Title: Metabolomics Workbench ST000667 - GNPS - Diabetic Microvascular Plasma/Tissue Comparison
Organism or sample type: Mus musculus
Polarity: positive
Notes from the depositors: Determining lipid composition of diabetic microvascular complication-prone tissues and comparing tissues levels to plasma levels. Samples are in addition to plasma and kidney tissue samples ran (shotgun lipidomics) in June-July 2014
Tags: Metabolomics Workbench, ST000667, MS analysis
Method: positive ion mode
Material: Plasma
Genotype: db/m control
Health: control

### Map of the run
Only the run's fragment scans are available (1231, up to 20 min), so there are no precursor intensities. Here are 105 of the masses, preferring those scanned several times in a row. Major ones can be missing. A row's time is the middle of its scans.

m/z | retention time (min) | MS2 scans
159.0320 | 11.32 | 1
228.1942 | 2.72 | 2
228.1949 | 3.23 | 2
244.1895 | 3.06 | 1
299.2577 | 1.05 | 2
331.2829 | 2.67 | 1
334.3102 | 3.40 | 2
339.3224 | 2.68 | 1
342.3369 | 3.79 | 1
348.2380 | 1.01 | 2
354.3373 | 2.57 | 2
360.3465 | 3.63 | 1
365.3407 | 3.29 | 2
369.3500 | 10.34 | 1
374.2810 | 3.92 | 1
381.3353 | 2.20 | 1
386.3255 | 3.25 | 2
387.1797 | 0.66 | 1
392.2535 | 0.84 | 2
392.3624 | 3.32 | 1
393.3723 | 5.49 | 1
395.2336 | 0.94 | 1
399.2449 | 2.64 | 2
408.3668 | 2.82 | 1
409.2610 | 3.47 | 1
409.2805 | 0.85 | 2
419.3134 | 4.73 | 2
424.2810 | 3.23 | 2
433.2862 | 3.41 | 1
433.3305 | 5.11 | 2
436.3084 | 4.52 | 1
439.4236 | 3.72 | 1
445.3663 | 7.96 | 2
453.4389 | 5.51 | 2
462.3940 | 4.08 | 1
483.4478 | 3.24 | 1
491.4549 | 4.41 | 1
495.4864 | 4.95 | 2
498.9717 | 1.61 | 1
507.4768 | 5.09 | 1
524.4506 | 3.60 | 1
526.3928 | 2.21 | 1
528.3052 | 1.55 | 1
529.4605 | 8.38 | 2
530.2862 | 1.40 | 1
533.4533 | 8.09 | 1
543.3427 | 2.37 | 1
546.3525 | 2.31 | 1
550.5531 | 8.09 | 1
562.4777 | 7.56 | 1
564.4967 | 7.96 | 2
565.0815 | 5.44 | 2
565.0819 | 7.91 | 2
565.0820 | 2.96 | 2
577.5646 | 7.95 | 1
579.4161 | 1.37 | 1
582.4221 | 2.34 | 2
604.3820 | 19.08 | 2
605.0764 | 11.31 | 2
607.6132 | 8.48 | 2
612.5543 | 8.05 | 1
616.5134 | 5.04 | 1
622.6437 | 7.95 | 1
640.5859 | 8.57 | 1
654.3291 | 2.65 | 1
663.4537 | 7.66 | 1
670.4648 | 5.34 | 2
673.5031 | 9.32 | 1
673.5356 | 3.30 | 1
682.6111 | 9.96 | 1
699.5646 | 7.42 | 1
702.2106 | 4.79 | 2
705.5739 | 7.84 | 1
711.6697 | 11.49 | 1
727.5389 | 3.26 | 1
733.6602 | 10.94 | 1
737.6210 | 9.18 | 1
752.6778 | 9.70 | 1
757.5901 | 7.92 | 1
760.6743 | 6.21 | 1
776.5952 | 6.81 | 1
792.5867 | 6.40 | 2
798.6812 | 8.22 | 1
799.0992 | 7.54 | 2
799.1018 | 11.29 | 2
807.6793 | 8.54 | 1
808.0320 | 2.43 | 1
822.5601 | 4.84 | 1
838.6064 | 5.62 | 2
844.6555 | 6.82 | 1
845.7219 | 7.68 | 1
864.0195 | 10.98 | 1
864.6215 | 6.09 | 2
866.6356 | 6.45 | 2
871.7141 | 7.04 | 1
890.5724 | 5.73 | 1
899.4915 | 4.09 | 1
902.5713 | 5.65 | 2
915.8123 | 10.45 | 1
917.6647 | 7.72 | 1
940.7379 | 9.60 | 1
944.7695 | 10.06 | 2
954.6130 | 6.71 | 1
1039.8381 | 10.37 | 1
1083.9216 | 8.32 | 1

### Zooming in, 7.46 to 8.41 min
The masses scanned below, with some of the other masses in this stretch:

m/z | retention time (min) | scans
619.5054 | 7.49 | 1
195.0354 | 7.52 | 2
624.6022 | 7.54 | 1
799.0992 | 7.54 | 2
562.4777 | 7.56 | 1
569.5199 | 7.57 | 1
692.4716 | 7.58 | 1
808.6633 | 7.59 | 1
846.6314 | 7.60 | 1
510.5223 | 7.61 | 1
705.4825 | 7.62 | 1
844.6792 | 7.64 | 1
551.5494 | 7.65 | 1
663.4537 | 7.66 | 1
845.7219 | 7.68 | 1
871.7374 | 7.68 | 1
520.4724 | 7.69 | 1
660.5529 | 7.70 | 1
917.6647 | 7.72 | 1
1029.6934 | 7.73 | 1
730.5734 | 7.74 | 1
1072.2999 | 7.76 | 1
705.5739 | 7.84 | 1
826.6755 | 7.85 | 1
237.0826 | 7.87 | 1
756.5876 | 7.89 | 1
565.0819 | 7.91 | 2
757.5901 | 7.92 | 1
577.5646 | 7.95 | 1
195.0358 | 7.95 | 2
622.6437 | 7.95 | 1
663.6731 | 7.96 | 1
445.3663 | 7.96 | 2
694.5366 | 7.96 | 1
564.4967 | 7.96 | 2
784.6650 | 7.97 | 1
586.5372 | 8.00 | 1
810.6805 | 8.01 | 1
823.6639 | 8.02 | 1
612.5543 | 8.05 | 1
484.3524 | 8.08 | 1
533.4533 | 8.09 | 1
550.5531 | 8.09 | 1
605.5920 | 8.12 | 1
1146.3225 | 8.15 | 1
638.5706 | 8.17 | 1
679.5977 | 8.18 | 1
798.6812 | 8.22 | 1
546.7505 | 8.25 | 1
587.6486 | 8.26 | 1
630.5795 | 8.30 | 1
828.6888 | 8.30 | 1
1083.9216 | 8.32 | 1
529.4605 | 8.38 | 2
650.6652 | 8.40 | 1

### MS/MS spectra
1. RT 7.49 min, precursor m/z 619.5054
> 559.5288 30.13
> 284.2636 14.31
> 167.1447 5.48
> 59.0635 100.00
Best ion formula, uncertain: C37H67N2O5+. Another ion of the same compound would help confirm this.

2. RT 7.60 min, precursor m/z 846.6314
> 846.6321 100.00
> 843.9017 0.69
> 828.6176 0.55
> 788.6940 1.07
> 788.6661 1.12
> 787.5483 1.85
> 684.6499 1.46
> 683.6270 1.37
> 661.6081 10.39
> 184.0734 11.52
Lipid: PC O-42:7 (C50H88NO7P, [M+H]+). Only the total of carbons and double bonds is known.
Peak assignments:
m/z 184.0734 C5H15NO4P+
m/z 846.6321 C50H89NO7P+ (precursor)

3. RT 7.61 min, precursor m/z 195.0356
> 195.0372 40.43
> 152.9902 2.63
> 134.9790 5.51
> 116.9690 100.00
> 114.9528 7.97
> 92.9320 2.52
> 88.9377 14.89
Likely inorganic or metal-containing ion. Confidence 0.80.

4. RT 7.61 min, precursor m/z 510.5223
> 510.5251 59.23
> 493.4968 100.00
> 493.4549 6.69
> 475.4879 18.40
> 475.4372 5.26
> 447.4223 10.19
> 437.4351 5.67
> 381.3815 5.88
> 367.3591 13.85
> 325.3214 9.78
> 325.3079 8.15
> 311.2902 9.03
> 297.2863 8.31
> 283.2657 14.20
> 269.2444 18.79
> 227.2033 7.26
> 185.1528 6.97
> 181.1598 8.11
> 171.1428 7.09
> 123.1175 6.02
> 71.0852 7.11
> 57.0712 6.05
Best ion formula, uncertain: C33H68NO2+. Confidence 0.76.
Possible structures for C33H64O2 [M+NH4]+ (probability):
0.08 Tritriacontane-16,18-dione, CCCCCCCCCCCCCCCC(=O)CC(=O)CCCCCCCCCCCCCCC
0.04 pentadecyl (Z)-octadec-9-enoate, CCCCCCCCC=CCCCCCCCC(=O)OCCCCCCCCCCCCCCC
0.88 none of these
Peak assignments:
m/z 71.0852 C5H11+
m/z 123.1175 C9H15+
m/z 181.1598 C12H21O+
m/z 185.1528 C11H21O2+
m/z 367.3591 C24H47O2+
m/z 437.4351 C29H57O2+
m/z 475.4879 C33H63O+
m/z 493.4968 C33H65O2+
m/z 510.5251 C33H68NO2+ (precursor)

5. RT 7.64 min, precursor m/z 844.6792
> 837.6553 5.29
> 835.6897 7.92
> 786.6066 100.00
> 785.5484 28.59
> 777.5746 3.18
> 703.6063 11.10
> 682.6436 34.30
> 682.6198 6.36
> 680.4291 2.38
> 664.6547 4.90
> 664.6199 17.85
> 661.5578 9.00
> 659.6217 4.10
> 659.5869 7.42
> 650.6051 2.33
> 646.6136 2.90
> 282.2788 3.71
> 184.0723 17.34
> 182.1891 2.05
Likely formula C48H93NO10 ([M+H]+, ion C48H94NO10+). Confidence 0.94.
Peak assignments:
m/z 659.5869 C39H79O7+
m/z 659.6217 C40H83O6+
m/z 664.6199 C46H80O2+•
m/z 703.6063 C41H83O8+
m/z 786.6066 C44H84NO10+

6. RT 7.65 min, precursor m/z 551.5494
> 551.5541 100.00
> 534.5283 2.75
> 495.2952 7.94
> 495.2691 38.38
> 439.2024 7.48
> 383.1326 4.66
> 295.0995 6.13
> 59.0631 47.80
Best ion formula, uncertain: C35H71N2O2+. Another ion of the same compound would help confirm this.

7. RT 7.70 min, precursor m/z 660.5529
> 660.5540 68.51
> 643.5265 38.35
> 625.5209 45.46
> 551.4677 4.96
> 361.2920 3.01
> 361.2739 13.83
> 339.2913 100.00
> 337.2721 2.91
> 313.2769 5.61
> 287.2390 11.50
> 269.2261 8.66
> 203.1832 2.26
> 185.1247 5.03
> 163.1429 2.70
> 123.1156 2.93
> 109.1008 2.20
Fragments are those of a diacylglycerol. Mass fits DG 18:1_20:4, C41H70O5, as [M+NH4]+.
Peak assignments:
m/z 269.2261 C20H29+
m/z 287.2390 C20H31O+
m/z 339.2913 C21H39O3+
m/z 361.2739 C23H37O3+
m/z 551.4677 C34H63O5+
m/z 625.5209 C41H69O4+
m/z 643.5265 C41H71O5+
m/z 660.5540 C41H74NO5+ (precursor)

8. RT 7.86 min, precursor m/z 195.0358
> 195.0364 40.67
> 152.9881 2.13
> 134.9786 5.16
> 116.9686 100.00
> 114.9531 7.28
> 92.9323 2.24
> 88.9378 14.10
Likely inorganic or metal-containing ion. Confidence 0.80.

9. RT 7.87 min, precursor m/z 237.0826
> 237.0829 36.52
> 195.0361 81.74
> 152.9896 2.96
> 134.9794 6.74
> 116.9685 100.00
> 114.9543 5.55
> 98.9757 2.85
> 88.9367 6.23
Likely inorganic or metal-containing ion. Confidence 0.93.

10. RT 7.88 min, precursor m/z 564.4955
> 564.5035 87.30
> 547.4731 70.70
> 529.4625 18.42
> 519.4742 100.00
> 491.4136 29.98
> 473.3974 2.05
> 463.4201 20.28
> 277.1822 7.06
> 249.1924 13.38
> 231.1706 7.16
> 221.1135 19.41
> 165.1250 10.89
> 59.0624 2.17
Best ion formula, uncertain: C35H66NO4+. Confidence 0.53.
Peak assignments:
m/z 463.4201 C33H53N+•
m/z 491.4136 C31H55O4+
m/z 529.4625 C35H61O3+
m/z 547.4731 C35H63O4+
m/z 564.5035 C35H66NO4+ (precursor)

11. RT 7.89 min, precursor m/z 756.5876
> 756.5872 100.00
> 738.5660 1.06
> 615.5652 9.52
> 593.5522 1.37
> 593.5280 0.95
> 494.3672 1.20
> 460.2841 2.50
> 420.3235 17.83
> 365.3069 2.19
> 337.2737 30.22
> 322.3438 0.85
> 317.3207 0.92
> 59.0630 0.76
Likely formula C43H82NO7P ([M+H]+, ion C43H83NO7P+). Confidence 0.98. Class: Glycerophospholipids.
Peak assignments:
m/z 337.2737 C21H37O3+
m/z 365.3069 C23H41O3+
m/z 420.3235 C22H47NO4P+
m/z 460.2841 C23H43NO6P+
m/z 593.5522 C38H73O4+
m/z 756.5872 C43H83NO7P+ (precursor)

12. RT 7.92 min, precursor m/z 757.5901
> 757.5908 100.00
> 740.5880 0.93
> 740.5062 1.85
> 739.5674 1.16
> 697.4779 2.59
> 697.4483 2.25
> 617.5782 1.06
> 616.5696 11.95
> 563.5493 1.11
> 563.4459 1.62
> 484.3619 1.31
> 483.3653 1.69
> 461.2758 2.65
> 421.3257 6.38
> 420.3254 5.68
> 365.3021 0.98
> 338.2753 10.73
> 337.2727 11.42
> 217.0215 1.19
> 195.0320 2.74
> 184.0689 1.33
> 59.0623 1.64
Best ion formula, uncertain: C43H83NO7P+. The selected precursor is its M+1 isotope peak. Confidence 0.76.

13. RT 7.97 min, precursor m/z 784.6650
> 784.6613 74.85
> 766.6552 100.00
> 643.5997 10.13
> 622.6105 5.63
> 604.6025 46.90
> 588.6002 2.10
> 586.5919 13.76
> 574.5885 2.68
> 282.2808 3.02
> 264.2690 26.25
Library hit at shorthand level: HexCer 18:1;O2/22:0 | C46H89NO8 | [M+H]+. Class: hexosylceramide.
Peak assignments:
m/z 264.2690 C18H34N+
m/z 282.2808 C18H36NO+
m/z 643.5997 C43H79O3+
m/z 766.6552 C46H88NO7+
m/z 784.6613 C46H90NO8+ (precursor)

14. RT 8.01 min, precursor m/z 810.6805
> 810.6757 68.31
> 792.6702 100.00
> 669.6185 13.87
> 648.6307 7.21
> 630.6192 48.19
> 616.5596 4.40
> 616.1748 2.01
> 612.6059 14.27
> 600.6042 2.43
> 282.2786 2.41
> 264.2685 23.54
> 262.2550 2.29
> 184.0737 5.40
Level 3: C48H91NO8 | [M+H]+ | HexCer 18:1;O2/24:1 or isomer.
Peak assignments:
m/z 264.2685 C18H34N+
m/z 282.2786 C18H36NO+
m/z 630.6192 C42H80NO2+
m/z 792.6702 C48H90NO7+
m/z 810.6757 C48H92NO8+ (precursor)

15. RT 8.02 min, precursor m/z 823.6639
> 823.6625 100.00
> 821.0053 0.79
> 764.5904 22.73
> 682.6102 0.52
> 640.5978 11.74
[M+Na]+ of SM 41:1;O2, C46H93N2O6P. Confidence 0.95.
Peak assignments:
m/z 764.5904 C43H84NNaO6P+
m/z 823.6625 C46H93N2NaO6P+ (precursor)

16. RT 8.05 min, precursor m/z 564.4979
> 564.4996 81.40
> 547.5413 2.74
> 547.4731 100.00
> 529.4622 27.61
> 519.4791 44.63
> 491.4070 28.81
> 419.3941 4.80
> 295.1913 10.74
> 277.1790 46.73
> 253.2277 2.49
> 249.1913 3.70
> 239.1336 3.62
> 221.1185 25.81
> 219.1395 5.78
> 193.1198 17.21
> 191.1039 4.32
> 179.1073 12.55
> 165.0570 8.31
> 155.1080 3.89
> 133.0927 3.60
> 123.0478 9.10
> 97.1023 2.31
Likely formula C35H62O4 ([M+NH4]+, ion C35H66NO4+). Confidence 0.92.
Possible structures for C35H62O4 [M+NH4]+ (probability):
0.06 CCCCCCCCCCCCCCCCCCOC(=O)CCc1c(O)cc(C(C)(C)C)c(O)c1C(C)(C)C
0.05 CCCCCCCCCCCCCCCCCCOC(=O)CCc1cc(C(C)(C)C)c(O)c(C(C)(C)C)c1O (in silico)
0.03 CCCCCCCCCCCCCCCCCCOC(=O)C(O)Cc1cc(C(C)(C)C)c(O)c(C(C)(C)C)c1
0.03 CCCCCCCCCCCCCCCCCCOC(=O)C(C)c1cc(C(C)(C)C)c(O)c(C(C)(C)C)c1O
0.83 none of these
Peak assignments:
m/z 179.1073 C11H15O2+
m/z 219.1395 C14H19O2+
m/z 221.1185 C13H17O3+
m/z 277.1790 C17H25O3+
m/z 295.1913 C17H27O4+
m/z 519.4791 C34H63O3+
m/z 529.4622 C35H61O3+
m/z 547.4731 C35H63O4+
m/z 564.4996 C35H66NO4+ (precursor)

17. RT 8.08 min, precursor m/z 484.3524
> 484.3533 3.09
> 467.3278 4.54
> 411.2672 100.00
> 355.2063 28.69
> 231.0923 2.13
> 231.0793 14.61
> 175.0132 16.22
Candidate ion formulas, none certain: C29H46N3O3+ 0.81. Top candidate: [M+H]+ of C29H45N3O3. If C29H46N3O3+: peaks explained: 467.3278 C29H43N2O3+, 411.2672 C25H35N2O3+.

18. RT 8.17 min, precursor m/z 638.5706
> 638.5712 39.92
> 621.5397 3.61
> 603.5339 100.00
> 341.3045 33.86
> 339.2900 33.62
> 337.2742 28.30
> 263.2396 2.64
Lipid: DG 36:2 (C39H72O5, [M+NH4]+).
Peak assignments:
m/z 337.2742 C21H37O3+
m/z 339.2900 C21H39O3+
m/z 341.3045 C21H41O3+
m/z 603.5339 C39H71O4+
m/z 638.5712 C39H76NO5+ (precursor)

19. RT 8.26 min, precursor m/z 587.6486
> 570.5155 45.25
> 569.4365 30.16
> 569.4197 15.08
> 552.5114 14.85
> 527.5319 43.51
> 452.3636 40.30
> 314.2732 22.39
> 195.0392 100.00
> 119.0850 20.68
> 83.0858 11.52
Low-mass fragments fit 119.0850 C9H11+, 83.0858 C6H11+.

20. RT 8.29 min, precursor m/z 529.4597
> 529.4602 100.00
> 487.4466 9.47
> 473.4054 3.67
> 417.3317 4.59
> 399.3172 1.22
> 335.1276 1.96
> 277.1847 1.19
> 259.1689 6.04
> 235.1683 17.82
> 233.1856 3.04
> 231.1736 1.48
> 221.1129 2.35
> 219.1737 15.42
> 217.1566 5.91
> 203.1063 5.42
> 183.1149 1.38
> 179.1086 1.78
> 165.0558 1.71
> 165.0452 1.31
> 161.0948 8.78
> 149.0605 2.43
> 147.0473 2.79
[M+H]+ of C35H60O3; a weak lead is CCCCCCCCCCCCCCCCCCOC(=O)C=Cc1cc(C(C)(C)C)c(O)c(C(C)(C)C)c1 or something close to it. A better scan would help confirm this. Confidence 0.57.
Peak assignments:
m/z 149.0605 C9H9O2+
m/z 165.0558 C9H9O3+
m/z 203.1063 C13H15O2+
m/z 219.1737 C15H23O+
m/z 231.1736 C16H23O+
m/z 235.1683 C15H23O2+
m/z 259.1689 C17H23O2+
m/z 529.4602 C35H61O3+ (precursor)

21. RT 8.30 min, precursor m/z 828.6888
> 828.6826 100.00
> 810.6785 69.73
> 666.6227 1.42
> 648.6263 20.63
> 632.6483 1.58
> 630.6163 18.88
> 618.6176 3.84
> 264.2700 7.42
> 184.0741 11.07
C48H94NO9+ fits the precursor's mass; [M+H]+ of C48H93NO9. Structure not assigned.
Peak assignments:
m/z 264.2700 C18H34N+
m/z 618.6176 C41H80NO2+
m/z 630.6163 C42H80NO2+
m/z 648.6263 C42H82NO3+
m/z 810.6785 C48H92NO8+

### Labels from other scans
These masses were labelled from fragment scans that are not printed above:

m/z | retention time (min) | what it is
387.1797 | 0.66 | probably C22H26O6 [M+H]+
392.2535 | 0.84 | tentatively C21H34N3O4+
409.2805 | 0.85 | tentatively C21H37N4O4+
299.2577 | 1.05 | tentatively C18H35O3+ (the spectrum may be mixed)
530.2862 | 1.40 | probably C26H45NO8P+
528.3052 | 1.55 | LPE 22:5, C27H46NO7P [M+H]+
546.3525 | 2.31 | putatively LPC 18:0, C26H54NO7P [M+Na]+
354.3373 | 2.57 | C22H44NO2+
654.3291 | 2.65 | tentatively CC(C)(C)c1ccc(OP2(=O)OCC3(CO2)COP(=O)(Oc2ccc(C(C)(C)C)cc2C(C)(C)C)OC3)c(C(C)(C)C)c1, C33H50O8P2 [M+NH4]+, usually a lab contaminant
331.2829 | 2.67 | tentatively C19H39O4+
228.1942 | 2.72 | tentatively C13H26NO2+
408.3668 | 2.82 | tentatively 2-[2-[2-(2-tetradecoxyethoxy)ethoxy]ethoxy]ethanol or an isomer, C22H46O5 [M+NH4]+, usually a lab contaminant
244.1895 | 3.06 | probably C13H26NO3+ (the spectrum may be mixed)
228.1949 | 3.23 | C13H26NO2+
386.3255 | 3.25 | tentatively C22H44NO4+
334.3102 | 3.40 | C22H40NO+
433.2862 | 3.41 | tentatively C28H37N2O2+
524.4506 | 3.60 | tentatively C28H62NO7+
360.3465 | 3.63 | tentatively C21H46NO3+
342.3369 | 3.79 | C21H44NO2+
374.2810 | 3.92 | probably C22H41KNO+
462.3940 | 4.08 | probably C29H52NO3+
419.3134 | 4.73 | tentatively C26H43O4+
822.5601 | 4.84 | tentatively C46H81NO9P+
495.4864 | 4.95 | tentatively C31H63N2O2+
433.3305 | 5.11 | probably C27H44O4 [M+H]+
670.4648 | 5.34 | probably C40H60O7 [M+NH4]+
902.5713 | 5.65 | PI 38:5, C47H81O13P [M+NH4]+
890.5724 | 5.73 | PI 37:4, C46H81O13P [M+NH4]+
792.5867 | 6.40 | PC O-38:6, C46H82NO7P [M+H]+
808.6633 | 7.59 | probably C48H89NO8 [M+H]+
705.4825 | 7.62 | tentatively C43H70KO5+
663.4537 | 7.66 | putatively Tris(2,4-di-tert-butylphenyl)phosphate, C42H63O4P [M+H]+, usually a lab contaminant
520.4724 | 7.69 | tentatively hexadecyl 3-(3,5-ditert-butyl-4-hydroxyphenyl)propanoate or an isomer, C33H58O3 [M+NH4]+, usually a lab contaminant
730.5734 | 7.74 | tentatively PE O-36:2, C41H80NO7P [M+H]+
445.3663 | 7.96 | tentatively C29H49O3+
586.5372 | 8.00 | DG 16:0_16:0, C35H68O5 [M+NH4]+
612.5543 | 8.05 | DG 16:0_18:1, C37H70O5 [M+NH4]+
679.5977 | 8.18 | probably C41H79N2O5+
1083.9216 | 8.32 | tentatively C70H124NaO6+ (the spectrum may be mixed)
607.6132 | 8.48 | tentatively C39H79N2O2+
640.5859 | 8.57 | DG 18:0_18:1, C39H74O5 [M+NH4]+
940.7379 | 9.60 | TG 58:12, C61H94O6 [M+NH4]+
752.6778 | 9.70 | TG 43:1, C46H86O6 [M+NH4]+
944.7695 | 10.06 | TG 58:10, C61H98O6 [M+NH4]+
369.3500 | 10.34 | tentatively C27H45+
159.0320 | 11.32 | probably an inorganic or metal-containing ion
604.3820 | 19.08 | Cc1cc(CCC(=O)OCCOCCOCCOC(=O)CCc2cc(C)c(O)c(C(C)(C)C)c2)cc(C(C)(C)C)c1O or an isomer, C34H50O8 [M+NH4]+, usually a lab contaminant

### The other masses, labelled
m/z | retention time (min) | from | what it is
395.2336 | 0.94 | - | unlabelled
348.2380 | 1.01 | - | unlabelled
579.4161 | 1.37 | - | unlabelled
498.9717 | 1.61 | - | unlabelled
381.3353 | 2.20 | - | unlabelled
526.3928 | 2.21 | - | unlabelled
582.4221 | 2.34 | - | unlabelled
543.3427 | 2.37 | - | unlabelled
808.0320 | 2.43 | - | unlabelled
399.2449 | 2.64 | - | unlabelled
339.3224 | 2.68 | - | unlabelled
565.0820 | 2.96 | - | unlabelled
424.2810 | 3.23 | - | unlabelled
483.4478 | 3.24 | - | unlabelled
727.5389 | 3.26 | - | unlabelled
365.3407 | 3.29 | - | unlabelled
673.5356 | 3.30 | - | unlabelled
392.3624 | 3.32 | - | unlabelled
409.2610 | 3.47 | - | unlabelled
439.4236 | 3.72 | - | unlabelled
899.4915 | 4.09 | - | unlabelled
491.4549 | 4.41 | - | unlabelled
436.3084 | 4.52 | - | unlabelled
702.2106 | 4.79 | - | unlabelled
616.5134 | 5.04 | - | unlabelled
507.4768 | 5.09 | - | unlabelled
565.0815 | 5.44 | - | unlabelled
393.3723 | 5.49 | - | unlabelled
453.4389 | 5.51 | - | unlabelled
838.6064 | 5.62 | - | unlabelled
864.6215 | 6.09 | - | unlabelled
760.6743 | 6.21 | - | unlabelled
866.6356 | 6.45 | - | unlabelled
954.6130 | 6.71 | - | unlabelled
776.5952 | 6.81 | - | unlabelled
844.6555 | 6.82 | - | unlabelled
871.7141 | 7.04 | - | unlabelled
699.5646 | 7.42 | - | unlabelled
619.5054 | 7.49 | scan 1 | tentatively C37H67N2O5+
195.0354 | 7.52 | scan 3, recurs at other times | probably an inorganic or metal-containing ion (perhaps background, or a peak's tail)
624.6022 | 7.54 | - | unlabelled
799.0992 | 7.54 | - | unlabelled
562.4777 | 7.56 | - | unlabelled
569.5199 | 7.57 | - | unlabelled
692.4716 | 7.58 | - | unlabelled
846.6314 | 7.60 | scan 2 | PC O-42:7, C50H88NO7P [M+H]+
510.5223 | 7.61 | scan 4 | tentatively C33H68NO2+
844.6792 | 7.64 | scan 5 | probably C48H93NO10 [M+H]+
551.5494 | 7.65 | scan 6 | tentatively C35H71N2O2+
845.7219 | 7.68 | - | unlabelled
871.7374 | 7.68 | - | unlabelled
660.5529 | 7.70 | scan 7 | DG 18:1_20:4, C41H70O5 [M+NH4]+
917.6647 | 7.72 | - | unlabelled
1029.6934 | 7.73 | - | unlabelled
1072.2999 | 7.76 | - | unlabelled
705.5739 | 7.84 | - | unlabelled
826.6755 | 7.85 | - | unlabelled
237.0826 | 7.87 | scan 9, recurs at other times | probably an inorganic or metal-containing ion (perhaps background, or a peak's tail)
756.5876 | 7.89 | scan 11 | probably C43H82NO7P [M+H]+
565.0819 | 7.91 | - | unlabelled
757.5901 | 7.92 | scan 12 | perhaps an isotope peak of C43H83NO7P+
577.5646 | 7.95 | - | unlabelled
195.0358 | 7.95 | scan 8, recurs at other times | probably an inorganic or metal-containing ion (perhaps background, or a peak's tail)
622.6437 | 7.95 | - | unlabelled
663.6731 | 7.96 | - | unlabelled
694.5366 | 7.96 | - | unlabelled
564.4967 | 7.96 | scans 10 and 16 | probably C35H62O4 [M+NH4]+
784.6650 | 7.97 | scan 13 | putatively HexCer 18:1;O2/22:0, C46H89NO8 [M+H]+
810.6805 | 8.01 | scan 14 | tentatively HexCer 18:1;O2/24:1 or an isomer, C48H91NO8 [M+H]+
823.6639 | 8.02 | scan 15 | SM 41:1;O2, C46H93N2O6P [M+Na]+
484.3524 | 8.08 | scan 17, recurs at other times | unlabelled (perhaps background, or a peak's tail)
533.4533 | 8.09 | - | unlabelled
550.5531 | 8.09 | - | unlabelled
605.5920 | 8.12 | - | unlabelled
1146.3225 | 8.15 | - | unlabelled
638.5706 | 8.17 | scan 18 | DG 36:2, C39H72O5 [M+NH4]+
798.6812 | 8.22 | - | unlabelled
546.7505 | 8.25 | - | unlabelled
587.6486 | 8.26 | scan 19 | unlabelled
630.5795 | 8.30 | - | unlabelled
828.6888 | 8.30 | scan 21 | probably C48H93NO9 [M+H]+
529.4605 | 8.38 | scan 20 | tentatively CCCCCCCCCCCCCCCCCCOC(=O)C=Cc1cc(C(C)(C)C)c(O)c(C(C)(C)C)c1 or an isomer, C35H60O3 [M+H]+, usually a lab contaminant
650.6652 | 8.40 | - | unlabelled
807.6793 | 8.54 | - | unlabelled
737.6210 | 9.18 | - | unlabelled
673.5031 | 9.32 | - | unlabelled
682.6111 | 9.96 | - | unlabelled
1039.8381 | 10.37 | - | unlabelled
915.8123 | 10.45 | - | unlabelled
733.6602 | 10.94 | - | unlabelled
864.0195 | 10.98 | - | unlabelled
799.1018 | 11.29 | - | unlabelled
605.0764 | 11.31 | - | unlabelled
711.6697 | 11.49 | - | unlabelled